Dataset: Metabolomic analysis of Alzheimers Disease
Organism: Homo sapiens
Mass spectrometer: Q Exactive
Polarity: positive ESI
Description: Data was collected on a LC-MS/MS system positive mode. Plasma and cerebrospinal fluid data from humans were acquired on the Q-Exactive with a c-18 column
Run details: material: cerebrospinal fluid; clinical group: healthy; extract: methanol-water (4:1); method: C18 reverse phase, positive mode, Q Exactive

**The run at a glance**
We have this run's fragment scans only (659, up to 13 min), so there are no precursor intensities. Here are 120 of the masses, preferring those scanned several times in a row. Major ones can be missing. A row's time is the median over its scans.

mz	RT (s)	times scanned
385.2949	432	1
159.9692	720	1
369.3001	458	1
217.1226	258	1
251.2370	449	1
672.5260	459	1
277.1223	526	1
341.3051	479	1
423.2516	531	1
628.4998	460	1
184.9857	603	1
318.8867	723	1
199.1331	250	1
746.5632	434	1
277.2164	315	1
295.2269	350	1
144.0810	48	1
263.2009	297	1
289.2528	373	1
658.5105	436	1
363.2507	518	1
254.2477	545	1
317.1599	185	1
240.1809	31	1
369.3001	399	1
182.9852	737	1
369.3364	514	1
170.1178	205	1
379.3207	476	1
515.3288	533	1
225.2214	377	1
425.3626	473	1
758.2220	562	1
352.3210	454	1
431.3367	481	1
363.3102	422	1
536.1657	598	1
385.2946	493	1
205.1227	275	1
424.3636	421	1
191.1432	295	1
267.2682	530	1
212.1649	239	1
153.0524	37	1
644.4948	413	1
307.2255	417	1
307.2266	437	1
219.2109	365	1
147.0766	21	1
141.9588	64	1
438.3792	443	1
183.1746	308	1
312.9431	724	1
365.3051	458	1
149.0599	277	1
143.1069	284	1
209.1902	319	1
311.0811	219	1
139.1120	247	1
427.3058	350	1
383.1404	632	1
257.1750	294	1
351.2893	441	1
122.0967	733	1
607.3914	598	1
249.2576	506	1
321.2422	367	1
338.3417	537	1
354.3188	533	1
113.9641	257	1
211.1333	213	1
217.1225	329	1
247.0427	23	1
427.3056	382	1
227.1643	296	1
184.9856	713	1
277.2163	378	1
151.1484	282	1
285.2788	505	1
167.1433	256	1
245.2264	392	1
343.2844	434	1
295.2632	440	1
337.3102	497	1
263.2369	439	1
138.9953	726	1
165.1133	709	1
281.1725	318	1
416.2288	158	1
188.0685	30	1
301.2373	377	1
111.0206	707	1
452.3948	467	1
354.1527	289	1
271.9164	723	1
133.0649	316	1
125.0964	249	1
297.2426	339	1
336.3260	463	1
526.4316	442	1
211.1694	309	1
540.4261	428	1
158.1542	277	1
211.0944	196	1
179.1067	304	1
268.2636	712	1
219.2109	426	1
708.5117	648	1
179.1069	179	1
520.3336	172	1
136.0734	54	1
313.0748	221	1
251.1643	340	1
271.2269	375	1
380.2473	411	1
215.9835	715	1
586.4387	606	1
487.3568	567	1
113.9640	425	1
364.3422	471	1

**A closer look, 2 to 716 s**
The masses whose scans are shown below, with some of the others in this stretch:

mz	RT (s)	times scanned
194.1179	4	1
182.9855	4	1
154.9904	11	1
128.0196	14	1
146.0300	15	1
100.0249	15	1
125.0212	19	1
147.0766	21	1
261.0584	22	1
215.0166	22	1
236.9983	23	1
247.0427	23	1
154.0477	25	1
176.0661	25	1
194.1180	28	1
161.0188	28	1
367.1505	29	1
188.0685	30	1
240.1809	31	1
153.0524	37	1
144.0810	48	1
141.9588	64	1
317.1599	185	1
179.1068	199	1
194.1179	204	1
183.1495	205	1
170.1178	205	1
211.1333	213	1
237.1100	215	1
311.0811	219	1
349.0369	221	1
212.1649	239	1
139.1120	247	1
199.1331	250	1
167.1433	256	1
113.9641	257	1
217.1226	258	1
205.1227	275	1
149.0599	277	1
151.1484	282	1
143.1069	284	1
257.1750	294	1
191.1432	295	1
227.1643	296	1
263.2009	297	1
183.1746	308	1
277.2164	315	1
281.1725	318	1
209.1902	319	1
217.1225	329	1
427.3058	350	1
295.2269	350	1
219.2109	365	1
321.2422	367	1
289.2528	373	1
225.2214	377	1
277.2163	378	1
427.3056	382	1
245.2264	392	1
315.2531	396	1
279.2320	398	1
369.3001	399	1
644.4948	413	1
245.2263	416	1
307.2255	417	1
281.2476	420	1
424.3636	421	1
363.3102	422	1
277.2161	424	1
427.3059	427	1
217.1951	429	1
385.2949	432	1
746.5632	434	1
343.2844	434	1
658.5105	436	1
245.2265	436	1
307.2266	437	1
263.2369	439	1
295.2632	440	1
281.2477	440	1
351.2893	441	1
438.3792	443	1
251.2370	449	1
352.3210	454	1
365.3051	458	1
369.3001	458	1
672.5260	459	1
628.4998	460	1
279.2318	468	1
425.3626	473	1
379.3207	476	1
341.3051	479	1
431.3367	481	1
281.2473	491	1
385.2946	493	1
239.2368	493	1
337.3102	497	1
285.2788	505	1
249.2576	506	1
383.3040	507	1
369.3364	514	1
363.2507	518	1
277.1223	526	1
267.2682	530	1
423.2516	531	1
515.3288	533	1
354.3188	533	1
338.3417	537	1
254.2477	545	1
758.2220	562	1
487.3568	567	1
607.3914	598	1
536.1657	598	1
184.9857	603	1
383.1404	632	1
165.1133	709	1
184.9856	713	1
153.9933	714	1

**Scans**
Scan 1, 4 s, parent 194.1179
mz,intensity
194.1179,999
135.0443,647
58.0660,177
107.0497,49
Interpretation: [M]+ of C11H16NO2; best candidate, uncertain: (4-carboxyphenyl)methyl-trimethylazanium, C[N+](C)(C)Cc1ccc(C(=O)O)cc1.
Possible structures for C11H16NO2 [M]+ (probability):
58% (4-carboxyphenyl)methyl-trimethylazanium, C[N+](C)(C)Cc1ccc(C(=O)O)cc1
6% (3-carboxyphenyl)methyl-trimethylazanium, C[N+](C)(C)Cc1cccc(C(=O)O)c1
36% other
Assigned peaks:
194.1179 precursor
135.0443 C8H7O2+ loss of C3H9N
107.0497 C7H7O+ loss of C4H9NO
58.0660 C3H8N+

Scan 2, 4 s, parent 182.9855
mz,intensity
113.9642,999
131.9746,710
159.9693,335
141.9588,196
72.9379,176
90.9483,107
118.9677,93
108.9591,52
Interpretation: Reads as inorganic or metal-containing ion.

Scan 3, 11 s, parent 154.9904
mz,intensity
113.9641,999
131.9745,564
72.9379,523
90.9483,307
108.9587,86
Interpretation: Reads as inorganic or metal-containing ion.

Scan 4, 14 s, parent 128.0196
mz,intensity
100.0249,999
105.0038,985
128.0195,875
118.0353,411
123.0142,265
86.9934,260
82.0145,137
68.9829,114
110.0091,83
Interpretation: Likely magnesium adduct ion: MgC3H6NO3+.

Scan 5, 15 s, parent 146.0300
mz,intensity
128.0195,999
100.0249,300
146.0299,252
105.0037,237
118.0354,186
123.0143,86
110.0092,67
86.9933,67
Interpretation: Likely magnesium adduct ion: MgC3H8NO4+.

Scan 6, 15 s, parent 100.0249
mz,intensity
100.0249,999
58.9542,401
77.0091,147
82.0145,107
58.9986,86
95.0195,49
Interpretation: Likely magnesium adduct ion: MgC2H6NO2+.

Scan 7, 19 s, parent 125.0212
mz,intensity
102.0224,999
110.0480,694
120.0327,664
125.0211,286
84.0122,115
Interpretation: Tentative composition C4H6NaO3+. May be an in-source fragment.

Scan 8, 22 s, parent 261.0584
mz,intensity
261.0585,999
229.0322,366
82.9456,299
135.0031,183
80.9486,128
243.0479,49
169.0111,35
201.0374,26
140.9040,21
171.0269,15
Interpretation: C8H14NaO8+; most likely C8H14O8 as [M+Na]+. No structure assigned.

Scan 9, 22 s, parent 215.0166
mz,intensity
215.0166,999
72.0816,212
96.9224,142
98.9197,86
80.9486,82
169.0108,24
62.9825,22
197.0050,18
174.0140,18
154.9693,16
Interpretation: Composition C6H8NaO7+; not identified further.

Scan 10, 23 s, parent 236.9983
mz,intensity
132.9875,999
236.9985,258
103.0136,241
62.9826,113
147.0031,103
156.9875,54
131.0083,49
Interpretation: Formula candidates: C7H10O5PS+, score 0.18; C8H10ClO4S+, score 0.09.

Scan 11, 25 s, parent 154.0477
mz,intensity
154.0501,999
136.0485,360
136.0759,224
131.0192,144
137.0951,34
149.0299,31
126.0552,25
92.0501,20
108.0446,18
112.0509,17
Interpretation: Unassigned.

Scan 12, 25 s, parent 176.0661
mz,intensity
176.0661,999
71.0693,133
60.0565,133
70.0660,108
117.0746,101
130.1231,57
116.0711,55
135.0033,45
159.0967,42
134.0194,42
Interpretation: Precursor loses C3H6 to 134.0194.

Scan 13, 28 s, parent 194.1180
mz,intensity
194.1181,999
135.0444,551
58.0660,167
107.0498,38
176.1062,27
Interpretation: [M]+ of C11H16NO2; best candidate, uncertain: (4-carboxyphenyl)methyl-trimethylazanium, C[N+](C)(C)Cc1ccc(C(=O)O)cc1.
Possible structures for C11H16NO2 [M]+ (probability):
57% (4-carboxyphenyl)methyl-trimethylazanium, C[N+](C)(C)Cc1ccc(C(=O)O)cc1
6% (3-carboxyphenyl)methyl-trimethylazanium, C[N+](C)(C)Cc1cccc(C(=O)O)c1
37% other
Assigned peaks:
194.1181 precursor
135.0444 C8H7O2+ loss of C3H9N
107.0498 C7H7O+ loss of C4H9NO
58.0660 C3H8N+

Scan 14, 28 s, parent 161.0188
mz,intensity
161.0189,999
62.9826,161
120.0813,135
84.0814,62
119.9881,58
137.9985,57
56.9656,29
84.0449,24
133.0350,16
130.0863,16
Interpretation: Not annotated.

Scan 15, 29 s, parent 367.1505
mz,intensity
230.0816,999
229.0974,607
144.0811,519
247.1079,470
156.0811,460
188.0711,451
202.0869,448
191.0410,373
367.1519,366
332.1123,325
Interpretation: Formula candidates: C17H23N2O7+, score 0.91. Top candidate: [M+H]+ of C17H22N2O7. Under C17H23N2O7+: fragments: 247.1079 C13H15N2O3+, 230.0816 C13H12NO3+, 229.0974 C13H13N2O2+, 202.0869 C12H12NO2+, 188.0711 C11H10NO2+, 156.0811 C11H10N+, 144.0811 C10H10N+.

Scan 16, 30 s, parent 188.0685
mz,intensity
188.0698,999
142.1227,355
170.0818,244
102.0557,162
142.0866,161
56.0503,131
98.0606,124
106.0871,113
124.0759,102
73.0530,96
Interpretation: Tentative composition C9H11NNaO2+. This ion alone may not settle the call.

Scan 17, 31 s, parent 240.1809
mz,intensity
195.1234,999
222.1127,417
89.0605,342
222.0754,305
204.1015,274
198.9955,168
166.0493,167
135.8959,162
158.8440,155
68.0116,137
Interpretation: Tentative composition C10H26NO5+.

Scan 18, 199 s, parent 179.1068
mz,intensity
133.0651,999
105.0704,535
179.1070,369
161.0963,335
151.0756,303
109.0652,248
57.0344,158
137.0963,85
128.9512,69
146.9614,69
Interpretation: C11H15O2+; most likely C11H14O2 as [M+H]+. No structure assigned.
Assigned peaks:
179.1070 precursor
161.0963 C11H13O+ loss of H2O
151.0756 C9H11O2+ loss of C2H4
137.0963 C9H13O+ loss of C2H2O
133.0651 C9H9O+ loss of C2H6O
109.0652 C7H9O+ loss of C4H6O
105.0704 C8H9+ loss of C3H6O2
57.0344 C3H5O+

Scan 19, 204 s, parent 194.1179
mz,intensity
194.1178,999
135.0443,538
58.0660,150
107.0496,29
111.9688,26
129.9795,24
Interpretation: [M]+ of C11H16NO2; best candidate, uncertain: (4-carboxyphenyl)methyl-trimethylazanium, C[N+](C)(C)Cc1ccc(C(=O)O)cc1.
Possible structures for C11H16NO2 [M]+ (probability):
58% (4-carboxyphenyl)methyl-trimethylazanium, C[N+](C)(C)Cc1ccc(C(=O)O)cc1
6% (3-carboxyphenyl)methyl-trimethylazanium, C[N+](C)(C)Cc1cccc(C(=O)O)c1
36% other
Assigned peaks:
194.1178 precursor
135.0443 C8H7O2+ loss of C3H9N
107.0496 C7H7O+ loss of C4H9NO
58.0660 C3H8N+

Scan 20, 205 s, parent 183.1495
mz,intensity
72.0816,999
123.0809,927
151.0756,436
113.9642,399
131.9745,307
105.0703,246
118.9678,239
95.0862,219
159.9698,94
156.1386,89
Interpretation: C10H19N2O+; most likely C10H18N2O as [M+H]+. No structure assigned.
Assigned peaks:
156.1386 C9H18NO+ loss of HCN
123.0809 C8H11O+ loss of C2H8N2
105.0703 C8H9+
95.0862 C7H11+ loss of C3H8N2O
72.0816 C4H10N+

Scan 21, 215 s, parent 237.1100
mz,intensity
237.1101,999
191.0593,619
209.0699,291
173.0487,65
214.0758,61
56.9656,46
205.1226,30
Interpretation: Composition C11H18NaO4+; not identified further. This ion alone may not settle the call.

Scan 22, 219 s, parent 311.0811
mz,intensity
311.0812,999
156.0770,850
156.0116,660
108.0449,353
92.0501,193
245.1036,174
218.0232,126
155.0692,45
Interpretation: Putatively Sulfadimethoxine (C12H14N4O4S, [M+H]+): O=S(=O)(Nc1cc(OC)nc(OC)n1)c1ccc(N)cc1 Could also be Sulfadoxine (COc1ncnc(NS(=O)(=O)c2ccc(N)cc2)c1OC).
Assigned peaks:
311.0812 precursor
245.1036 C12H13N4O2+ loss of H2O2S
218.0232 C6H8N3O4S+ loss of C6H7N
156.0770 C6H10N3O2+
156.0116 C6H6NO2S+
108.0449 C6H6NO+
92.0501 C6H6N+

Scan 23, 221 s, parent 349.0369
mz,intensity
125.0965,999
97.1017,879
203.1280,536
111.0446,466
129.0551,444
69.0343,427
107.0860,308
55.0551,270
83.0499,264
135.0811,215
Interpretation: Comes out with scan 22, and the two masses fit one molecule, C12H14N4O4S, as [M+H]+ there and [M+K]+ here. [M+K]+ of C12H14N4O4S; best candidate, uncertain: Sulfadimethoxine, COc1cc(NS(=O)(=O)c2ccc(N)cc2)nc(OC)n1. This ion alone may not settle the call.
Assigned peaks:
135.0811 C9H11O+
125.0965 C8H13O+
111.0446 C6H7O2+
107.0860 C8H11+
83.0499 C5H7O+
69.0343 C4H5O+
55.0551 C4H7+

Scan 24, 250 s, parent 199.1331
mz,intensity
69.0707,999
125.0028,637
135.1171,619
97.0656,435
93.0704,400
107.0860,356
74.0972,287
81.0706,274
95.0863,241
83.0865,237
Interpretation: Composition C11H19O3+; not identified further.
Possible structures (probability):
31% Undecanedioic acid, O=C(O)CCCCCCCCCC(=O)O as [M+H-H2O]+
4% O=C1CCCCCCCCCOC1=O as [M+H]+ (in silico)
65% other
Assigned peaks:
135.1171 C10H15+ loss of CH2O2 + H2O
107.0860 C8H11+ loss of C3H8O3
97.0656 C6H9O+
95.0863 C7H11+
93.0704 C7H9+
83.0865 C6H11+
81.0706 C6H9+
69.0707 C5H9+

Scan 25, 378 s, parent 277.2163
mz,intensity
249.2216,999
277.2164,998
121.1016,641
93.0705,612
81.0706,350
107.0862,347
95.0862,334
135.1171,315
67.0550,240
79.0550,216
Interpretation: Composition C18H29O2+; not identified further.
Assigned peaks:
277.2164 precursor
249.2216 C17H29O+ loss of CO
135.1171 C10H15+
107.0862 C8H11+
95.0862 C7H11+
93.0705 C7H9+
81.0706 C6H9+
79.0550 C6H7+
67.0550 C5H7+

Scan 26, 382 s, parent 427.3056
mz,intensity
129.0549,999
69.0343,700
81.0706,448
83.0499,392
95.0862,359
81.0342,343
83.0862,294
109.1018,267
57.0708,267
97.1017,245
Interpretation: Composition C24H43O6+; not identified further. Class: Fatty Acyls.
Possible structures (probability):
9% CCCCCC=CCC=CCCCCCCCC(=O)OC(CO)C1OCC(O)C1O as [M+H]+
4% CCCCCCC(O)CC=CCCCCCCCC(=O)OC(CO)C1OCC(O)C1O as [M+H-H2O]+
87% other
Assigned peaks:
129.0549 C6H9O3+
109.1018 C8H13+
97.1017 C7H13+
95.0862 C7H11+
83.0862 C6H11+
83.0499 C5H7O+
81.0706 C6H9+
81.0342 C5H5O+
69.0343 C4H5O+
57.0708 C4H9+

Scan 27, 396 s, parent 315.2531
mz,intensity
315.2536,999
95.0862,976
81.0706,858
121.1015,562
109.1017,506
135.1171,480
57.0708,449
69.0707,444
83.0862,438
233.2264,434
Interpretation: Tentatively Octadecanedioic acid, O=C(O)CCCCCCCCCCCCCCCCC(=O)O or a related isomer (C18H34O4, [M+H]+).
Assigned peaks:
315.2536 precursor
135.1171 C10H15+
109.1017 C8H13+
95.0862 C7H11+
83.0862 C6H11+
81.0706 C6H9+
69.0707 C5H9+
57.0708 C4H9+

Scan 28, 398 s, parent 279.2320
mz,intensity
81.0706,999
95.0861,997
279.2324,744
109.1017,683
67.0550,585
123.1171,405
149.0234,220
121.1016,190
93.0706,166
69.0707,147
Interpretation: Comes out with scan 27, and the two masses fit one molecule, C18H34O4, as [M+H]+ there and [M+H-2H2O]+ here. So this ion is probably C18H31O2+.
Assigned peaks:
279.2324 precursor
123.1171 C9H15+
109.1017 C8H13+
95.0861 C7H11+
93.0706 C7H9+
81.0706 C6H9+
69.0707 C5H9+
67.0550 C5H7+

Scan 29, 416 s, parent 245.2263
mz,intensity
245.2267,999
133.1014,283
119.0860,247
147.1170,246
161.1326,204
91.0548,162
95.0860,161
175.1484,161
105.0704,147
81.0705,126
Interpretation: Composition C18H29+; not identified further. May be an in-source fragment.
Assigned peaks:
245.2267 precursor
175.1484 C13H19+ loss of C5H10
161.1326 C12H17+ loss of C6H12
147.1170 C11H15+ loss of C7H14
133.1014 C10H13+
119.0860 C9H11+
105.0704 C8H9+
95.0860 C7H11+
91.0548 C7H7+
81.0705 C6H9+

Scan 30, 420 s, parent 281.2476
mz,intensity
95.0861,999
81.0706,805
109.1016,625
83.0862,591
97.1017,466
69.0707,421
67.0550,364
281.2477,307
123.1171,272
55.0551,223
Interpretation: Composition C18H33O2+; not identified further.
Assigned peaks:
281.2477 precursor
123.1171 C9H15+
109.1016 C8H13+
97.1017 C7H13+
95.0861 C7H11+
83.0862 C6H11+
81.0706 C6H9+
69.0707 C5H9+
67.0550 C5H7+
55.0551 C4H7+

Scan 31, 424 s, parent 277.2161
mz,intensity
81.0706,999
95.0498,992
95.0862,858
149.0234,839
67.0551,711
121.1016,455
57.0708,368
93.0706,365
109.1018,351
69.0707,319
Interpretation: Composition C18H29O2+; not identified further.
Assigned peaks:
109.1018 C8H13+
95.0862 C7H11+
95.0498 C6H7O+
93.0706 C7H9+
81.0706 C6H9+
69.0707 C5H9+
67.0551 C5H7+
57.0708 C4H9+

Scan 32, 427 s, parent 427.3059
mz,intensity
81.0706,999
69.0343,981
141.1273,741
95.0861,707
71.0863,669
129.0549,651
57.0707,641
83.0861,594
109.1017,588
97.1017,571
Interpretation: Composition C24H43O6+; not identified further.
Possible structures (probability):
9% CCCCCC=CCC=CCCCCCCCC(=O)OC(CO)C1OCC(O)C1O as [M+H]+
4% CCCCCCC(O)CC=CCCCCCCCC(=O)OC(CO)C1OCC(O)C1O as [M+H-H2O]+
87% other
Assigned peaks:
141.1273 C9H17O+
129.0549 C6H9O3+
109.1017 C8H13+
97.1017 C7H13+
95.0861 C7H11+
83.0861 C6H11+
81.0706 C6H9+
71.0863 C5H11+
69.0343 C4H5O+
57.0707 C4H9+

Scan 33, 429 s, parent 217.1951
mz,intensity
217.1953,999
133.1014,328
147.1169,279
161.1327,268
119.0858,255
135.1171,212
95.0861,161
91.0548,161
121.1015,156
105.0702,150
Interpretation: Composition C16H25+; not identified further.
Assigned peaks:
217.1953 precursor
161.1327 C12H17+ loss of C4H8
147.1169 C11H15+ loss of C5H10
135.1171 C10H15+ loss of C6H10
133.1014 C10H13+ loss of C6H12
119.0858 C9H11+ loss of C7H14
105.0702 C8H9+
95.0861 C7H11+
91.0548 C7H7+

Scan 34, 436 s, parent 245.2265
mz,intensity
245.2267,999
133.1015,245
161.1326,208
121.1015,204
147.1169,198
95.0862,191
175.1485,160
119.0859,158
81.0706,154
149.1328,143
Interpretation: Composition C18H29+; not identified further.
Assigned peaks:
245.2267 precursor
175.1485 C13H19+ loss of C5H10
161.1326 C12H17+ loss of C6H12
149.1328 C11H17+ loss of C7H12
147.1169 C11H15+ loss of C7H14
133.1015 C10H13+
119.0859 C9H11+
95.0862 C7H11+
81.0706 C6H9+

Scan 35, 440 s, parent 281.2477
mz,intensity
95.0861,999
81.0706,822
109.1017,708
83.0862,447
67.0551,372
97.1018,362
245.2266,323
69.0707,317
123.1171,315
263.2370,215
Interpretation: Composition C18H33O2+; not identified further.
Assigned peaks:
245.2266 C18H29+ loss of 2 H2O
123.1171 C9H15+
109.1017 C8H13+
97.1018 C7H13+
95.0861 C7H11+
83.0862 C6H11+
81.0706 C6H9+
69.0707 C5H9+
67.0551 C5H7+

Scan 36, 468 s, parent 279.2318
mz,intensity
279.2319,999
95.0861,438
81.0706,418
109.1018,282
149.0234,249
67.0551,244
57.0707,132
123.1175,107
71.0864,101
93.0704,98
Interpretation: Composition C18H31O2+; not identified further.
Assigned peaks:
279.2319 precursor
123.1175 C9H15+
109.1018 C8H13+
95.0861 C7H11+
93.0704 C7H9+
81.0706 C6H9+
71.0864 C5H11+
67.0551 C5H7+
57.0707 C4H9+

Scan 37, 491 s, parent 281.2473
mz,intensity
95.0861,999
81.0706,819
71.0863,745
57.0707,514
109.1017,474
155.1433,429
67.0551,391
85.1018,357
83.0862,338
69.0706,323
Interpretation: Composition C18H33O2+; not identified further. Class: Fatty Acyls.
Assigned peaks:
155.1433 C10H19O+
109.1017 C8H13+
95.0861 C7H11+
85.1018 C6H13+
83.0862 C6H11+
81.0706 C6H9+
71.0863 C5H11+
69.0706 C5H9+
67.0551 C5H7+
57.0707 C4H9+

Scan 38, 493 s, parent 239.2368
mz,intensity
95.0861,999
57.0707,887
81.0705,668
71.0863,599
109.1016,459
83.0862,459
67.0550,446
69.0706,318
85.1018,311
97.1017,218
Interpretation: Composition C16H31O+; not identified further.
Assigned peaks:
109.1016 C8H13+
97.1017 C7H13+
95.0861 C7H11+
85.1018 C6H13+
83.0862 C6H11+
81.0705 C6H9+
71.0863 C5H11+
69.0706 C5H9+
67.0550 C5H7+
57.0707 C4H9+

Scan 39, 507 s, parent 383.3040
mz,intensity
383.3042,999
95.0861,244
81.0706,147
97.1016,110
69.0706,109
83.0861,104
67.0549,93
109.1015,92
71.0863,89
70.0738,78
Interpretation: Low-mass fragments fit 109.1015 C8H13+, 97.1016 C7H13+, 95.0861 C7H11+, 83.0861 C6H11+, 81.0706 C6H9+, 71.0863 C5H11+, 69.0706 C5H9+, 67.0549 C5H7+.

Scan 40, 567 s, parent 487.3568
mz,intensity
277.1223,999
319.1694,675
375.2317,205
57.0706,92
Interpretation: Formula candidates: C26H51N2O4S+, score 0.67. Top candidate: [M+H]+ of C26H50N2O4S. Under C26H51N2O4S+: assigned ions: 375.2317 C18H35N2O4S+, 319.1694 C14H27N2O4S+, 277.1223 C11H21N2O4S+, 57.0706 C4H9+.

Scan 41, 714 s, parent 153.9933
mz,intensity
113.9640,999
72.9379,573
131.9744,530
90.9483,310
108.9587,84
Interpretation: Reads as inorganic or metal-containing ion.

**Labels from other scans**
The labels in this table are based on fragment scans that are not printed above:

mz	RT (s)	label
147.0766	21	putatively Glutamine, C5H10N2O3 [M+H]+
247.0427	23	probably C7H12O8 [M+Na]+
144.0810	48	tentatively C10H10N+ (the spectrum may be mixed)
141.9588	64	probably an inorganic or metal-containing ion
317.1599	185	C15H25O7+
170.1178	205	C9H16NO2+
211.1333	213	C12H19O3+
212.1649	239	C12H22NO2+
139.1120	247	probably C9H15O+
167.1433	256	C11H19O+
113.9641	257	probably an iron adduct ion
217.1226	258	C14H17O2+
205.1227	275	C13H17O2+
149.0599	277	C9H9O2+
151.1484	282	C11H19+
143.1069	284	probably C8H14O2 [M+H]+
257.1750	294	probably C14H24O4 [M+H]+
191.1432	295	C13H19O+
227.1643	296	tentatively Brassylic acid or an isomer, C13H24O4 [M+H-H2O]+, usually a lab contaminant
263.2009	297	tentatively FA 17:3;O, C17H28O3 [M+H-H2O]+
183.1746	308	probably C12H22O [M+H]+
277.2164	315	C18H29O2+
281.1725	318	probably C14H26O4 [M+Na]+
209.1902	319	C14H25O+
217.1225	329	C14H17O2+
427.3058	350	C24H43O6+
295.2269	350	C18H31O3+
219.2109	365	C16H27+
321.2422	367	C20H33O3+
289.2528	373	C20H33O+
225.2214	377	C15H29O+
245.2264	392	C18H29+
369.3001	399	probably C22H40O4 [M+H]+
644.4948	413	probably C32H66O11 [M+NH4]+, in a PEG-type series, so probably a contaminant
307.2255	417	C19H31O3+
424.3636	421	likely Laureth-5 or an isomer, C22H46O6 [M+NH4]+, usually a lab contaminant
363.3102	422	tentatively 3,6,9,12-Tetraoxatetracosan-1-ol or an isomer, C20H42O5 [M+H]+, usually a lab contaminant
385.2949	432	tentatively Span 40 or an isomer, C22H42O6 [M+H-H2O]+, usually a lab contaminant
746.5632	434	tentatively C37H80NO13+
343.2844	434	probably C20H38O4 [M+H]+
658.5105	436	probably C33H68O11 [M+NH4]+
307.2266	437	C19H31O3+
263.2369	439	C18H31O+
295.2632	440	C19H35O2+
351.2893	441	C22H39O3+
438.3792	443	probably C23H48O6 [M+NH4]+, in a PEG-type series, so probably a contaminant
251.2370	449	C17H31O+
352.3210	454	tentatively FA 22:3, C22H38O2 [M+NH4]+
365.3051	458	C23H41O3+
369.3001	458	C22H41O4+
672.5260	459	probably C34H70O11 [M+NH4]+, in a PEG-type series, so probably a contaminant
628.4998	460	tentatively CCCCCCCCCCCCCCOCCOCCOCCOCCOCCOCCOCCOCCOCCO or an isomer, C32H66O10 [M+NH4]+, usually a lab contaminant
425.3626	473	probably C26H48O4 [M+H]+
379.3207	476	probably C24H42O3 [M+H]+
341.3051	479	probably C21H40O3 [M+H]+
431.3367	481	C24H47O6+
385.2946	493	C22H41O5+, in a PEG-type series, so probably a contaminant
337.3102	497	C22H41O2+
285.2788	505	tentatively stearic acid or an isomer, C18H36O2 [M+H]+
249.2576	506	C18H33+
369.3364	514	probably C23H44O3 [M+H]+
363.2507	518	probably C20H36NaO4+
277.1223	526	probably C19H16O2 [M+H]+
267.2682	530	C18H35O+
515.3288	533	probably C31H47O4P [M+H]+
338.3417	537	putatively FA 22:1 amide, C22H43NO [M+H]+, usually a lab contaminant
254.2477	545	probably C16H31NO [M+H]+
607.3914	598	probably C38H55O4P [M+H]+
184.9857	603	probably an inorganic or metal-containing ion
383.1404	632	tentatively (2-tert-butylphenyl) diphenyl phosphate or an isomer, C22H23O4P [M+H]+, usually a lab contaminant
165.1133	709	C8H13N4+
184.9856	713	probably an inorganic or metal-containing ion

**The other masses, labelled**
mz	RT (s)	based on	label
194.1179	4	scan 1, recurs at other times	tentatively (4-carboxyphenyl)methyl-trimethylazanium, C11H16NO2 [M]+, usually a lab contaminant (perhaps background, or a peak's tail)
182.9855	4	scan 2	probably an inorganic or metal-containing ion
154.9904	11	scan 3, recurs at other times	probably an inorganic or metal-containing ion (perhaps background, or a peak's tail)
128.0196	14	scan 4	probably a magnesium adduct ion
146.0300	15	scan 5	probably a magnesium adduct ion
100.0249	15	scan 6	probably a magnesium adduct ion
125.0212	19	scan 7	tentatively C4H6NaO3+
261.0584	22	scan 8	probably C8H14O8 [M+Na]+
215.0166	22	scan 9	probably C6H8NaO7+
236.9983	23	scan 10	not assigned
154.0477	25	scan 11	not assigned
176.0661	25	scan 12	not assigned
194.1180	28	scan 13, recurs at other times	tentatively (4-carboxyphenyl)methyl-trimethylazanium, C11H16NO2 [M]+, usually a lab contaminant (perhaps background, or a peak's tail)
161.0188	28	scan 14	not assigned
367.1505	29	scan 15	not assigned
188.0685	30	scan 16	tentatively C9H11NNaO2+
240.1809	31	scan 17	tentatively C10H26NO5+
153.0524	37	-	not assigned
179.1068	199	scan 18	probably C11H14O2 [M+H]+
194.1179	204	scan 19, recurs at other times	tentatively (4-carboxyphenyl)methyl-trimethylazanium, C11H16NO2 [M]+, usually a lab contaminant (perhaps background, or a peak's tail)
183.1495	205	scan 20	probably C10H18N2O [M+H]+
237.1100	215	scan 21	probably C11H18NaO4+
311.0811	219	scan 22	putatively Sulfadimethoxine or an isomer, C12H14N4O4S [M+H]+, often an added standard
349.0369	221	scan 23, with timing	probably [M+K]+ of the molecule that gives 311.0811 (putatively Sulfadimethoxine or an isomer), often an added standard
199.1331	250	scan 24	C11H19O3+
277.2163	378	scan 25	C18H29O2+
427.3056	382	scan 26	C24H43O6+
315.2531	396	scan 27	tentatively Octadecanedioic acid or an isomer, C18H34O4 [M+H]+
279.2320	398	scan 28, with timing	probably [M+H-2H2O]+ of the molecule that gives 315.2531 (tentatively Octadecanedioic acid or an isomer)
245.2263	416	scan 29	C18H29+
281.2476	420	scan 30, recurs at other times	C18H33O2+ (perhaps background, or a peak's tail)
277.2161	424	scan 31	C18H29O2+
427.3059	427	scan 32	C24H43O6+
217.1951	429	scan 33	C16H25+
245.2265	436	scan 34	C18H29+
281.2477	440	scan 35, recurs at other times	C18H33O2+ (perhaps background, or a peak's tail)
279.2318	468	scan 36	C18H31O2+
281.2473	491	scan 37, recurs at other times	C18H33O2+ (perhaps background, or a peak's tail)
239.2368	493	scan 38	C16H31O+
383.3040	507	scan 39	not assigned
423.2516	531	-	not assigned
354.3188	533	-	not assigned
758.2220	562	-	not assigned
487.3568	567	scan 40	not assigned
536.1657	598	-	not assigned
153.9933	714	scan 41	probably an inorganic or metal-containing ion

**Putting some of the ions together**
- At 219 s, 2 masses probably come from one molecule, putatively Sulfadimethoxine or an isomer (C12H14N4O4S), often an added standard: 311.0811 [M+H]+ and 349.0369 [M+K]+.
- At 396 s, 2 masses probably come from one molecule, tentatively Octadecanedioic acid or an isomer (C18H34O4): 315.2531 [M+H]+ and 279.2320 [M+H-2H2O]+.